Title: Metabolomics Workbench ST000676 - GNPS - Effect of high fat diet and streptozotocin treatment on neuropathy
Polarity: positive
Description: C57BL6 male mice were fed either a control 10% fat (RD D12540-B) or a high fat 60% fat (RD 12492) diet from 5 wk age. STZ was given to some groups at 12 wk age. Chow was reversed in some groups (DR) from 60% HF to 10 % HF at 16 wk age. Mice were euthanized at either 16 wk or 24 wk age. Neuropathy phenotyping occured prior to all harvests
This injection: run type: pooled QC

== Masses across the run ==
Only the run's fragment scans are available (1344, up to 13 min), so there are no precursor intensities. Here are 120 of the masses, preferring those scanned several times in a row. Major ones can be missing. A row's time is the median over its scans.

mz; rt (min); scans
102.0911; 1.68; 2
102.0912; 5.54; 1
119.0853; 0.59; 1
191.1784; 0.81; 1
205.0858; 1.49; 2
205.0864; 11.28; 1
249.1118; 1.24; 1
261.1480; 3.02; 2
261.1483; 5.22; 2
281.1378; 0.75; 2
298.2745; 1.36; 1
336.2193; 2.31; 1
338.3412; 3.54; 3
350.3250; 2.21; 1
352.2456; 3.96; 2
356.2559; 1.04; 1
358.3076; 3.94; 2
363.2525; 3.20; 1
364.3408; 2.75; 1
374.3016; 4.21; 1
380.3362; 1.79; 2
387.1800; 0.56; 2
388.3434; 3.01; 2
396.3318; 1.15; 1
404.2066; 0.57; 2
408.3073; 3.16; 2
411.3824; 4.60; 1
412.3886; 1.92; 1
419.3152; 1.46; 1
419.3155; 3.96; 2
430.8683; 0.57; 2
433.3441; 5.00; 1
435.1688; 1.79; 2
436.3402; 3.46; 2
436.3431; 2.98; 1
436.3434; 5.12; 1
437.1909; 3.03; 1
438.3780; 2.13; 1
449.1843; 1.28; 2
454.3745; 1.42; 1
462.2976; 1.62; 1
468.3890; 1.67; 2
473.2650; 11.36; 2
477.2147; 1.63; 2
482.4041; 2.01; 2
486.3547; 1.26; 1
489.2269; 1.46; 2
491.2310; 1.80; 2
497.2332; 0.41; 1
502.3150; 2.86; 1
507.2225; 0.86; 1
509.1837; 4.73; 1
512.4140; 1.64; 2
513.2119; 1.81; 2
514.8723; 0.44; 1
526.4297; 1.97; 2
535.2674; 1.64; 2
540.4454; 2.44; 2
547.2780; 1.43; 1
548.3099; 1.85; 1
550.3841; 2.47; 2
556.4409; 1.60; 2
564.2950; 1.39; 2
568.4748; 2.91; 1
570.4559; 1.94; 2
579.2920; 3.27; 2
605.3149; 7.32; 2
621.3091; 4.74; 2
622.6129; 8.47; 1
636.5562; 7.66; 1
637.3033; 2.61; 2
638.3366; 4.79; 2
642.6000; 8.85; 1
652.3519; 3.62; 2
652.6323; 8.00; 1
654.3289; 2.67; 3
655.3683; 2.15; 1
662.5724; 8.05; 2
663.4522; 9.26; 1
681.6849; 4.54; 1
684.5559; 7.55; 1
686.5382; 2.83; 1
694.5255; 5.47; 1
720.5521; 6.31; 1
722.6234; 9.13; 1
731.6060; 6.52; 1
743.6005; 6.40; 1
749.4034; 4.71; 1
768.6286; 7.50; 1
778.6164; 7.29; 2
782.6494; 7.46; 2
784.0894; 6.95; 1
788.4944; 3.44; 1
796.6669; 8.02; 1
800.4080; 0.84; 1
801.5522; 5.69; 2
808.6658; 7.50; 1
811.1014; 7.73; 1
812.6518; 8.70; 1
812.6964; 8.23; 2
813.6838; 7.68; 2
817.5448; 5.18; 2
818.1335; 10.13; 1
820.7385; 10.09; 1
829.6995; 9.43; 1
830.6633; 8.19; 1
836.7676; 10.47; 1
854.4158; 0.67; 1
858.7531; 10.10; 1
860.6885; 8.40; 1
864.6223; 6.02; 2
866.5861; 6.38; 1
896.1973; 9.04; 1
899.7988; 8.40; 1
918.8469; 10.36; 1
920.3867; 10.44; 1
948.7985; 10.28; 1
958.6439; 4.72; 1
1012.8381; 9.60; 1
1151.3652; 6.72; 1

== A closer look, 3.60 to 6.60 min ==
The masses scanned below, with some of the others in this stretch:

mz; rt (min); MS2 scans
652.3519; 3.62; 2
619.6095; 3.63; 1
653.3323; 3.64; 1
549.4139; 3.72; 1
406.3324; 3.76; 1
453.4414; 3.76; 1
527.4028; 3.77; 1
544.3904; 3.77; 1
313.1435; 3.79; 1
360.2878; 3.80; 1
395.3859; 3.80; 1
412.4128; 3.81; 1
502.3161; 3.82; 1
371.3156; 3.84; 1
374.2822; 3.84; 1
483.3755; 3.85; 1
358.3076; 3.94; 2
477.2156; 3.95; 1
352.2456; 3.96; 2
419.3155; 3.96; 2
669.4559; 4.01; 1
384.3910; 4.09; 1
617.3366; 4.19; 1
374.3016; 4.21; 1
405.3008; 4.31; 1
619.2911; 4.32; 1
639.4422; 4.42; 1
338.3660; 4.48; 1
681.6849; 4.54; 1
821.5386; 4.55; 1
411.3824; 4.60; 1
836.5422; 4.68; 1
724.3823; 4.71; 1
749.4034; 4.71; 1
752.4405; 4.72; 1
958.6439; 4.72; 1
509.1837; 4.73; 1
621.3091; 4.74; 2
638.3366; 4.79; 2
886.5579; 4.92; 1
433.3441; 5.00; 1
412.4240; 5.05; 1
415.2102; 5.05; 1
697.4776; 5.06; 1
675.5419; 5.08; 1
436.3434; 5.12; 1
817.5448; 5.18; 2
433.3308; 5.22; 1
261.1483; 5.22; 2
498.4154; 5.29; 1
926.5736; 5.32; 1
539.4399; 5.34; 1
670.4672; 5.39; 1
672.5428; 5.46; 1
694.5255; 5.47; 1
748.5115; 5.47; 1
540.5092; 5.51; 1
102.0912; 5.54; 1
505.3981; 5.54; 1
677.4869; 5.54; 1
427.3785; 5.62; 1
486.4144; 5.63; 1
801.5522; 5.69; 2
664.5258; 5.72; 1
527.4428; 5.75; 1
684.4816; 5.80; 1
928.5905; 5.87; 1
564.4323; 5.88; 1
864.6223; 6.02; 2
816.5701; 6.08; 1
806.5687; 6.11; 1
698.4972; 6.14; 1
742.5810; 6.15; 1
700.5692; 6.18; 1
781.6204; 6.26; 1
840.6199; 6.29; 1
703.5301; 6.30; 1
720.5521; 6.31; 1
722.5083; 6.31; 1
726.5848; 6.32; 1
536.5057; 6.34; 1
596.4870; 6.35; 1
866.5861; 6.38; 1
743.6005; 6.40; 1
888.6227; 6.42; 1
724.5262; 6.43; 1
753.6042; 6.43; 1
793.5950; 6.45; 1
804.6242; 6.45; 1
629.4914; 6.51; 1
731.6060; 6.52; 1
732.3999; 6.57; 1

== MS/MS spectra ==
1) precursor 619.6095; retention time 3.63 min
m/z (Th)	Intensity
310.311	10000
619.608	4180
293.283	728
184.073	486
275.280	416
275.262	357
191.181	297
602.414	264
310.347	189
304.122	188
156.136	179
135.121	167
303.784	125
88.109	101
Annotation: Composition C40H79N2O2+; not identified further. (p = 0.95).
Peaks:
619.608: C40H79N2O2+ precursor
310.311: C20H40NO+
293.283: C20H37O+

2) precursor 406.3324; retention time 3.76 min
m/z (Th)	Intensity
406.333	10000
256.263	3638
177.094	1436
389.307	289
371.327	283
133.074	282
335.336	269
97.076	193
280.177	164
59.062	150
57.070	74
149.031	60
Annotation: Best ion formula, uncertain: C25H44NO3+. This scan alone may not settle the call. (p = 0.87).
Peaks:
406.333: C25H44NO3+ precursor
389.307: C25H41O3+ (NH3 lost)
256.263: C16H34NO+

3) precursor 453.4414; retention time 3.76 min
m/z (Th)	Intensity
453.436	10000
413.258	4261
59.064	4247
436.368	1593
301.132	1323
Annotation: Best ion formula, uncertain: C28H57N2O2+. Another ion of the same compound would help confirm this.

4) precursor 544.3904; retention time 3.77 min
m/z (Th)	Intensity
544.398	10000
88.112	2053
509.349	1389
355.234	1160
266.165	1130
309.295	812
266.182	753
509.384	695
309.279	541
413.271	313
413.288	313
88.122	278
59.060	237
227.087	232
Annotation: Low-mass fragments fit 88.112 C5H14N+, 59.060 C2H7N2+.

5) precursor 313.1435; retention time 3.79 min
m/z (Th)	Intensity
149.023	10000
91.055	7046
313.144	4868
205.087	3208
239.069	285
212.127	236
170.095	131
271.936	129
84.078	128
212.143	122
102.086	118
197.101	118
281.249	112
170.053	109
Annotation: Likely Benzyl butyl phthalate, CCCCOC(=O)c1ccccc1C(=O)OCc1ccccc1 or a close isomer (C19H20O4, [M+H]+). (p = 0.72). Likely class: Benzene and substituted derivatives.
Peaks:
313.144: C19H21O4+ precursor
205.087: C12H13O3+
149.023: C8H5O3+
91.055: C7H7+

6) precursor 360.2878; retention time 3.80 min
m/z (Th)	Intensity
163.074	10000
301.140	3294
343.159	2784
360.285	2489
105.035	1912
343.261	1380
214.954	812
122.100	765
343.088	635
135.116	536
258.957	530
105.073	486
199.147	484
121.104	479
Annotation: Best ion formula, uncertain: C23H38NO2+. This scan alone may not settle the call.

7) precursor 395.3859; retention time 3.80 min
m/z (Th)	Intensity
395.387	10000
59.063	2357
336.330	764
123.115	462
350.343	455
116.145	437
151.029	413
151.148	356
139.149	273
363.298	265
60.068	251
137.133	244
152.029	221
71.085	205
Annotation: Best ion formula, uncertain: C26H51O2+. This scan alone may not settle the call.

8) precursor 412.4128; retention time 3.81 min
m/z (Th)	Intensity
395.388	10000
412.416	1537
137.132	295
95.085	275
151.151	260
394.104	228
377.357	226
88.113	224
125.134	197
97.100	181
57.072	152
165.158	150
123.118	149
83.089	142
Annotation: C26H54NO2+; most likely C26H50O2 as [M+NH4]+. No structure assigned. (p = 0.81). Likely class: Fatty Acyls.
Peaks:
412.416: C26H54NO2+ precursor
395.388: C26H51O2+ (NH3 lost)

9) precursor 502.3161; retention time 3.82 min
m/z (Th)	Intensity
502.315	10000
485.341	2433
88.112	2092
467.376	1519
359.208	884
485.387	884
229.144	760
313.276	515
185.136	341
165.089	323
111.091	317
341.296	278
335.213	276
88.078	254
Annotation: Low-mass fragments fit 111.091 C6H11N2+, 88.112 C5H14N+.

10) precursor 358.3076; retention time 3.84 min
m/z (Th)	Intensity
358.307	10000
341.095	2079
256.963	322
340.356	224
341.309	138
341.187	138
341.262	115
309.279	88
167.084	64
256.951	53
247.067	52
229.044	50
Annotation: Composition C22H41NNaO+; not identified further. Another ion of the same compound would help confirm this.

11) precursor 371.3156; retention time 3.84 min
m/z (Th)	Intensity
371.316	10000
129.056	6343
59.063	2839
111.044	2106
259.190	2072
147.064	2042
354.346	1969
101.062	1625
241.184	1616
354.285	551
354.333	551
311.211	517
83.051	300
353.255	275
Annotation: Composition C22H43O4+; not identified further. This scan alone may not settle the call.

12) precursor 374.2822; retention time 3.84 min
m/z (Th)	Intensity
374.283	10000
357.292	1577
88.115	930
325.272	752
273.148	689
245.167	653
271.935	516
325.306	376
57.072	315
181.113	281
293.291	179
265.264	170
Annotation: Composition C22H41KNO+; not identified further. Another ion of the same compound would help confirm this.

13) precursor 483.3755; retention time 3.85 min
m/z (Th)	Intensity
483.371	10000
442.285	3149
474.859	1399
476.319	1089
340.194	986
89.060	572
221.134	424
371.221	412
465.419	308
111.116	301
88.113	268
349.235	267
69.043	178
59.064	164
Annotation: Low-mass fragments fit 111.116 C8H15+, 89.060 C4H9O2+. Commonly read as 89.060 (polyethylene glycol unit), though other structures fit.

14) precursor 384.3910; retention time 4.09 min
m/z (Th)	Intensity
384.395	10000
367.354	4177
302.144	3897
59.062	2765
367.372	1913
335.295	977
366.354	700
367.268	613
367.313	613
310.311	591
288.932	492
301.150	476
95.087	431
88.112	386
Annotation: Low-mass fragments fit 88.112 C5H14N+.

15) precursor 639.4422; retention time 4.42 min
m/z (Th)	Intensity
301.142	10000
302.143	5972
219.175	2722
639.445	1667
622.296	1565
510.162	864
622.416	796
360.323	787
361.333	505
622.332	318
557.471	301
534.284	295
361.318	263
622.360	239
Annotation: Ranked ion formulas (unconfirmed): C31H63N2O11+, score 0.18.

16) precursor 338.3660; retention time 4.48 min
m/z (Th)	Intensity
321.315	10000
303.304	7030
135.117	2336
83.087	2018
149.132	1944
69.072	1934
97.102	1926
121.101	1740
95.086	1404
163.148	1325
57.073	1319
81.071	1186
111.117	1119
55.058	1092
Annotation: Low-mass fragments fit 135.117 C10H15+, 121.101 C9H13+, 111.117 C8H15+, 97.102 C7H13+, 95.086 C7H11+.

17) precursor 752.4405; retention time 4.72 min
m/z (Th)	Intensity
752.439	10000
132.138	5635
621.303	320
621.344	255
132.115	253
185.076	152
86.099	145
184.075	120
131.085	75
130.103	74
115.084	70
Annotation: Formula only (level 4): C42H54FN9O3, [M+H]+.
Peaks:
752.439: C42H55FN9O3+ precursor
621.303: C36H38FN6O3+
132.138: C7H18NO+

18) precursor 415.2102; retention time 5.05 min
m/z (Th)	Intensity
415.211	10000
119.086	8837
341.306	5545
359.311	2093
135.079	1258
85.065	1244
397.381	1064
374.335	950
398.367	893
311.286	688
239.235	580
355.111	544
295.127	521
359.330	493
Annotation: Best ion formula, uncertain: C22H32NaO6+.

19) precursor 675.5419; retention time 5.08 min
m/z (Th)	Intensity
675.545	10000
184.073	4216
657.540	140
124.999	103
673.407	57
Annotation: C37H76N2O6P+; most likely C37H75N2O6P as [M+H]+. No structure assigned. (p = 0.98). Likely class: Sphingolipids.
Peaks:
675.545: C37H76N2O6P+ precursor
184.073: C5H15NO4P+

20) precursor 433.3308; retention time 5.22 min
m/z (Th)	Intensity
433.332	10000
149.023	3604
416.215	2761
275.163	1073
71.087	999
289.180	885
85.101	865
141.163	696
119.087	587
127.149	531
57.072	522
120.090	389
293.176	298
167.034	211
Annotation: C27H45O4+; most likely C27H44O4 as [M+H]+. No structure assigned. (p = 0.99). Likely class: Benzene and substituted derivatives.
Peaks:
433.332: C27H45O4+ precursor
293.176: C17H25O4+
289.180: C18H25O3+
275.163: C17H23O3+
167.034: C8H7O4+
149.023: C8H5O3+
141.163: C10H21+
127.149: C9H19+
119.087: C9H11+
85.101: C6H13+
Possible structures for C27H44O4 [M+H]+ (probability):
2-O-decyl 1-O-nonyl benzene-1,2-dicarboxylate, CCCCCCCCCCOC(=O)c1ccccc1C(=O)OCCCCCCCCC: 0.14
other: 0.86

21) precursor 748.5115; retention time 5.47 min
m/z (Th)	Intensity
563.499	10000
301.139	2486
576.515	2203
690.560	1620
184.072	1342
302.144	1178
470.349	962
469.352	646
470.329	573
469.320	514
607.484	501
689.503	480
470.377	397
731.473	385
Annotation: Precursor ion composition C39H75NO10P+; no structure assigned.
Peaks:
607.484: C37H68O4P+
576.515: C33H71NO4P+
470.349: C26H48NO6+
469.352: C27H49O6+

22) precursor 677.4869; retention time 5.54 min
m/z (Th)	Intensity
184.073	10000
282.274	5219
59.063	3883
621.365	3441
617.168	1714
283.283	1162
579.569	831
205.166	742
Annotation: Best ion formula, uncertain: C35H70N2O8P+.

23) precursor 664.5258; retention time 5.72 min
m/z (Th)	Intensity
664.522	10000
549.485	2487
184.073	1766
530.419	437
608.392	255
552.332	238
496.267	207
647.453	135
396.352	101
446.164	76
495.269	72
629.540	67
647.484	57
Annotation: [M+H]+ of PC O-28:0, C36H74NO7P (rule-based lipid annotation). Sum composition; the individual chains are not resolved.
Peaks:
664.522: C36H75NO7P+ precursor
184.073: C5H15NO4P+

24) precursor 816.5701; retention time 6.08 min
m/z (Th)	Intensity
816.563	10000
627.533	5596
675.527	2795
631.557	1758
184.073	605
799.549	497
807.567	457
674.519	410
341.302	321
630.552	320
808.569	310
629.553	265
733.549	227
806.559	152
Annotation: Level 4: C44H83NO10P+.
Peaks:
799.549: C44H80O10P+ (NH3 lost)
629.553: C41H73O4+
627.533: C41H71O4+
184.073: C5H15NO4P+

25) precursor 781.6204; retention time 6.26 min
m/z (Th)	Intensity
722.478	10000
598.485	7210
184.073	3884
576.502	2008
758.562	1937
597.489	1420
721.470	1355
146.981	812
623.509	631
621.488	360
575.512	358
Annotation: Composition C45H86N2O6P+; not identified further.

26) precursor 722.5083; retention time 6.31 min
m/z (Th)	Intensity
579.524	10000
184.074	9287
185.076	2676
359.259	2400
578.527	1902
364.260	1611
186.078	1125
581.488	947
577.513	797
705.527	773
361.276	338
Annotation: Best ion formula, uncertain: C41H73NO7P+. (p = 0.78). Likely class: Glycerophospholipids.
Peaks:
364.260: C18H39NO4P+
359.259: C23H35O3+
184.074: C5H15NO4P+

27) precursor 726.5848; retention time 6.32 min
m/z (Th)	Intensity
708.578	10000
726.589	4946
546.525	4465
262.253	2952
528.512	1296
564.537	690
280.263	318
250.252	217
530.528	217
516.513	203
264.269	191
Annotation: Tentatively the lipid HexCer 36:2;O2 (C42H79NO8, [M+H]+). (p = 0.63).
Peaks:
726.589: C42H80NO8+ precursor
708.578: C42H78NO7+ (H2O lost)
564.537: C36H70NO3+
546.525: C36H68NO2+
262.253: C18H32N+

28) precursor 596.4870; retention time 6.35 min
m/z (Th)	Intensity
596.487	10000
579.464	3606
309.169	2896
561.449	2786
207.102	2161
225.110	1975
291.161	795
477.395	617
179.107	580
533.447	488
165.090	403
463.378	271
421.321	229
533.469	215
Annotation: Best ion formula, uncertain: C35H66NO6+. (p = 0.66).
Peaks:
596.487: C35H66NO6+ precursor
579.464: C35H63O6+ (NH3 lost)
561.449: C35H61O5+ (H2O + NH3 lost)
533.447: C33H59NO4+•
477.395: C30H53O4+
463.378: C29H51O4+
309.169: C17H25O5+
291.161: C17H23O4+
207.102: C12H15O3+
179.107: C11H15O2+
165.090: C10H13O2+

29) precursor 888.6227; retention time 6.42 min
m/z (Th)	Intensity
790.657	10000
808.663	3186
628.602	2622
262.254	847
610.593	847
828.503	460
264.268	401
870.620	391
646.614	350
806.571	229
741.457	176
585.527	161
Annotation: Tentatively the lipid SHexCer 42:3;O2 (C48H89NO11S, [M+H]+). (p = 0.99).
Peaks:
808.663: C48H90NO8+ (SO3 lost)
790.657: C48H88NO7+ (H2O4S lost)
628.602: C42H78NO2+
264.268: C18H34N+
262.254: C18H32N+

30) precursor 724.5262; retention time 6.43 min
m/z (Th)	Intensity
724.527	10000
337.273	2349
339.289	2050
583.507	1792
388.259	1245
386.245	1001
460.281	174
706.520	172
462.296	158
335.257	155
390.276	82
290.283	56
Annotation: Tentatively the lipid PE O-36:5 (C41H74NO7P, [M+H]+). (p = 0.64).
Peaks:
724.527: C41H75NO7P+ precursor
706.520: C41H73NO6P+ (H2O lost)
583.507: C39H67O3+
462.296: C23H45NO6P+
460.281: C23H43NO6P+
388.259: C20H39NO4P+
386.245: C20H37NO4P+
339.289: C21H39O3+
337.273: C21H37O3+
335.257: C21H35O3+

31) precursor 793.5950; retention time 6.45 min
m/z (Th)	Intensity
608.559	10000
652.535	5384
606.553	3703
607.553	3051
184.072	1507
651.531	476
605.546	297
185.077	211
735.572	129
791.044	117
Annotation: Tentatively the lipid PC O-38:6 (C46H82NO7P, [M+H]+). The selected precursor is its M+1 isotope peak. (p = 0.67)

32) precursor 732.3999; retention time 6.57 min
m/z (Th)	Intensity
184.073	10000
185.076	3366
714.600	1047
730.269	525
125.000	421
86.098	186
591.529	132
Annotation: Tentatively the lipid PC 30:6 (C38H64NO8P, [M+K]+). (p = 0.59)

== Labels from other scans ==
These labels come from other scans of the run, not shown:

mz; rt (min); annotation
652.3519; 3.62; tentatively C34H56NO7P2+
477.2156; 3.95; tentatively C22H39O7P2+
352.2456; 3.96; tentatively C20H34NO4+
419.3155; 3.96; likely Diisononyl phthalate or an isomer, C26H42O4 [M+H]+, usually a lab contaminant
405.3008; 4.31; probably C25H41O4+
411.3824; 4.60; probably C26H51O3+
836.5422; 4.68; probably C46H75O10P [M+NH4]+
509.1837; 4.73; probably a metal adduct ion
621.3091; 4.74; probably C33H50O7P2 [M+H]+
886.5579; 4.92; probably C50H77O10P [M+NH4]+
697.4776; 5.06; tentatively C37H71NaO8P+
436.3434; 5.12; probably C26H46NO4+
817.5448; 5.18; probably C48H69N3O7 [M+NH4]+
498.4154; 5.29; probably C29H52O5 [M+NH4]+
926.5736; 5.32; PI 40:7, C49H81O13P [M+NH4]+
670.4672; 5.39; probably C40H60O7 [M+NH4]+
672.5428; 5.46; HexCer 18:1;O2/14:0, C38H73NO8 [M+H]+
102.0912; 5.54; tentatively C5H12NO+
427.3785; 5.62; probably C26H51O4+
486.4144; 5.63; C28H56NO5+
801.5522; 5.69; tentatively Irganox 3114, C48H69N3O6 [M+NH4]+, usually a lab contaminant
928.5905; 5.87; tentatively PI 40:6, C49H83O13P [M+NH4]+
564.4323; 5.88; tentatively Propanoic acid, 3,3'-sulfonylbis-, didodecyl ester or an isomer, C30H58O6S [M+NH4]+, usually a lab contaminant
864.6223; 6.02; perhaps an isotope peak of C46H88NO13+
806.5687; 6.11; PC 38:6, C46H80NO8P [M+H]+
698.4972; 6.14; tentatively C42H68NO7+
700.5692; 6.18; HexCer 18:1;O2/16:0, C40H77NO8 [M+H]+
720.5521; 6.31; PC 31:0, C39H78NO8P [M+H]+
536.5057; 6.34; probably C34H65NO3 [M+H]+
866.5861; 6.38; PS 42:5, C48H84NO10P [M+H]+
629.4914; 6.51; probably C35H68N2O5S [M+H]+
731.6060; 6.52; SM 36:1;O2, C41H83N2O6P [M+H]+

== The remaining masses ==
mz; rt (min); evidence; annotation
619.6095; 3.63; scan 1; C40H79N2O2+
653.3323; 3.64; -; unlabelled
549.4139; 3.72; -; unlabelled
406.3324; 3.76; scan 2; tentatively C25H44NO3+
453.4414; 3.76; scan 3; tentatively C28H57N2O2+
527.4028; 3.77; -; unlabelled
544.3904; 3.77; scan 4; unlabelled
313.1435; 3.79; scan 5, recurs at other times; likely Benzyl butyl phthalate or an isomer, C19H20O4 [M+H]+, usually a lab contaminant (perhaps background, or a peak's tail)
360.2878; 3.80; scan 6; tentatively C23H38NO2+
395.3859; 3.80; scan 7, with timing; probably [M+H]+ of the molecule that gives 412.4128 (C26H50O2)
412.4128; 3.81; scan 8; probably C26H50O2 [M+NH4]+
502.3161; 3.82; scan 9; unlabelled
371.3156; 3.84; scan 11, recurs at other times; probably C22H43O4+ (perhaps background, or a peak's tail)
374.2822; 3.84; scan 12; probably C22H41KNO+
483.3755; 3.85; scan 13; unlabelled
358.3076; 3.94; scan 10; probably C22H41NNaO+
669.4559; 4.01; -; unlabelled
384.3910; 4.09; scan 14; unlabelled
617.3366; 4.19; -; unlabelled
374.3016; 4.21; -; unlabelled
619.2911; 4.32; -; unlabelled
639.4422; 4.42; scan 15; unlabelled
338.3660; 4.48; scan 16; unlabelled
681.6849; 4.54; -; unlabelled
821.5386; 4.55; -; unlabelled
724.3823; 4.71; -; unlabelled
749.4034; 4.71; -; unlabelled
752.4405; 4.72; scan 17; probably C42H54FN9O3 [M+H]+
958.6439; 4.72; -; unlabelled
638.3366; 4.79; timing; probably [M+NH4]+ of the molecule that gives 621.3091 (C33H50O7P2)
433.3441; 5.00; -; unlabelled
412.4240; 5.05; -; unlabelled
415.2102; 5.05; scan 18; tentatively C22H32NaO6+
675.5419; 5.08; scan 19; probably C37H75N2O6P [M+H]+
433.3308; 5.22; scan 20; probably C27H44O4 [M+H]+
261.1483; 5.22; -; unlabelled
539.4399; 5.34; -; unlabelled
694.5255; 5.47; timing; probably [M+Na]+ of the molecule that gives 672.5428 (HexCer 18:1;O2/14:0)
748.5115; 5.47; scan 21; C39H75NO10P+
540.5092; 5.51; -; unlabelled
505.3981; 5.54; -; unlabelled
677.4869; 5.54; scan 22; tentatively C35H70N2O8P+
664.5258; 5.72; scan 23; PC O-28:0, C36H74NO7P [M+H]+
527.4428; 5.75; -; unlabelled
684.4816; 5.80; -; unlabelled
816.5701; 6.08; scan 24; C44H83NO10P+
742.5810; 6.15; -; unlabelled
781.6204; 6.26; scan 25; probably C45H86N2O6P+
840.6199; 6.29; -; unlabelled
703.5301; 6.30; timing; probably [M+H-NH3]+ of the molecule that gives 720.5521 (PC 31:0)
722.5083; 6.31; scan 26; tentatively C41H73NO7P+
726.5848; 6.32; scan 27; tentatively HexCer 36:2;O2, C42H79NO8 [M+H]+
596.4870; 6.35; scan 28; tentatively C35H66NO6+
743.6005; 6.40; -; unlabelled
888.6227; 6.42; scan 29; tentatively SHexCer 42:3;O2, C48H89NO11S [M+H]+
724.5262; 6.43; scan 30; tentatively PE O-36:5, C41H74NO7P [M+H]+
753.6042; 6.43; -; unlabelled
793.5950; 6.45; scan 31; perhaps an isotope peak of C46H83NO7P+
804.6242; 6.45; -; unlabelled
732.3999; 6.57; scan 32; tentatively PC 30:6, C38H64NO8P [M+K]+

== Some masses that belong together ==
- At 3.81 min, 2 masses probably come from one molecule, C26H50O2: 412.4128 [M+NH4]+ and 395.3859 [M+H]+.
- At 4.74 min, 2 masses probably come from one molecule, C33H50O7P2: 621.3091 [M+H]+ and 638.3366 [M+NH4]+.
- At 5.46 min, 2 masses probably come from one molecule, HexCer 18:1;O2/14:0 (C38H73NO8): 672.5428 [M+H]+ and 694.5255 [M+Na]+.
- At 6.31 min, 2 masses probably come from one molecule, PC 31:0 (C39H78NO8P): 720.5521 [M+H]+ and 703.5301 [M+H-NH3]+.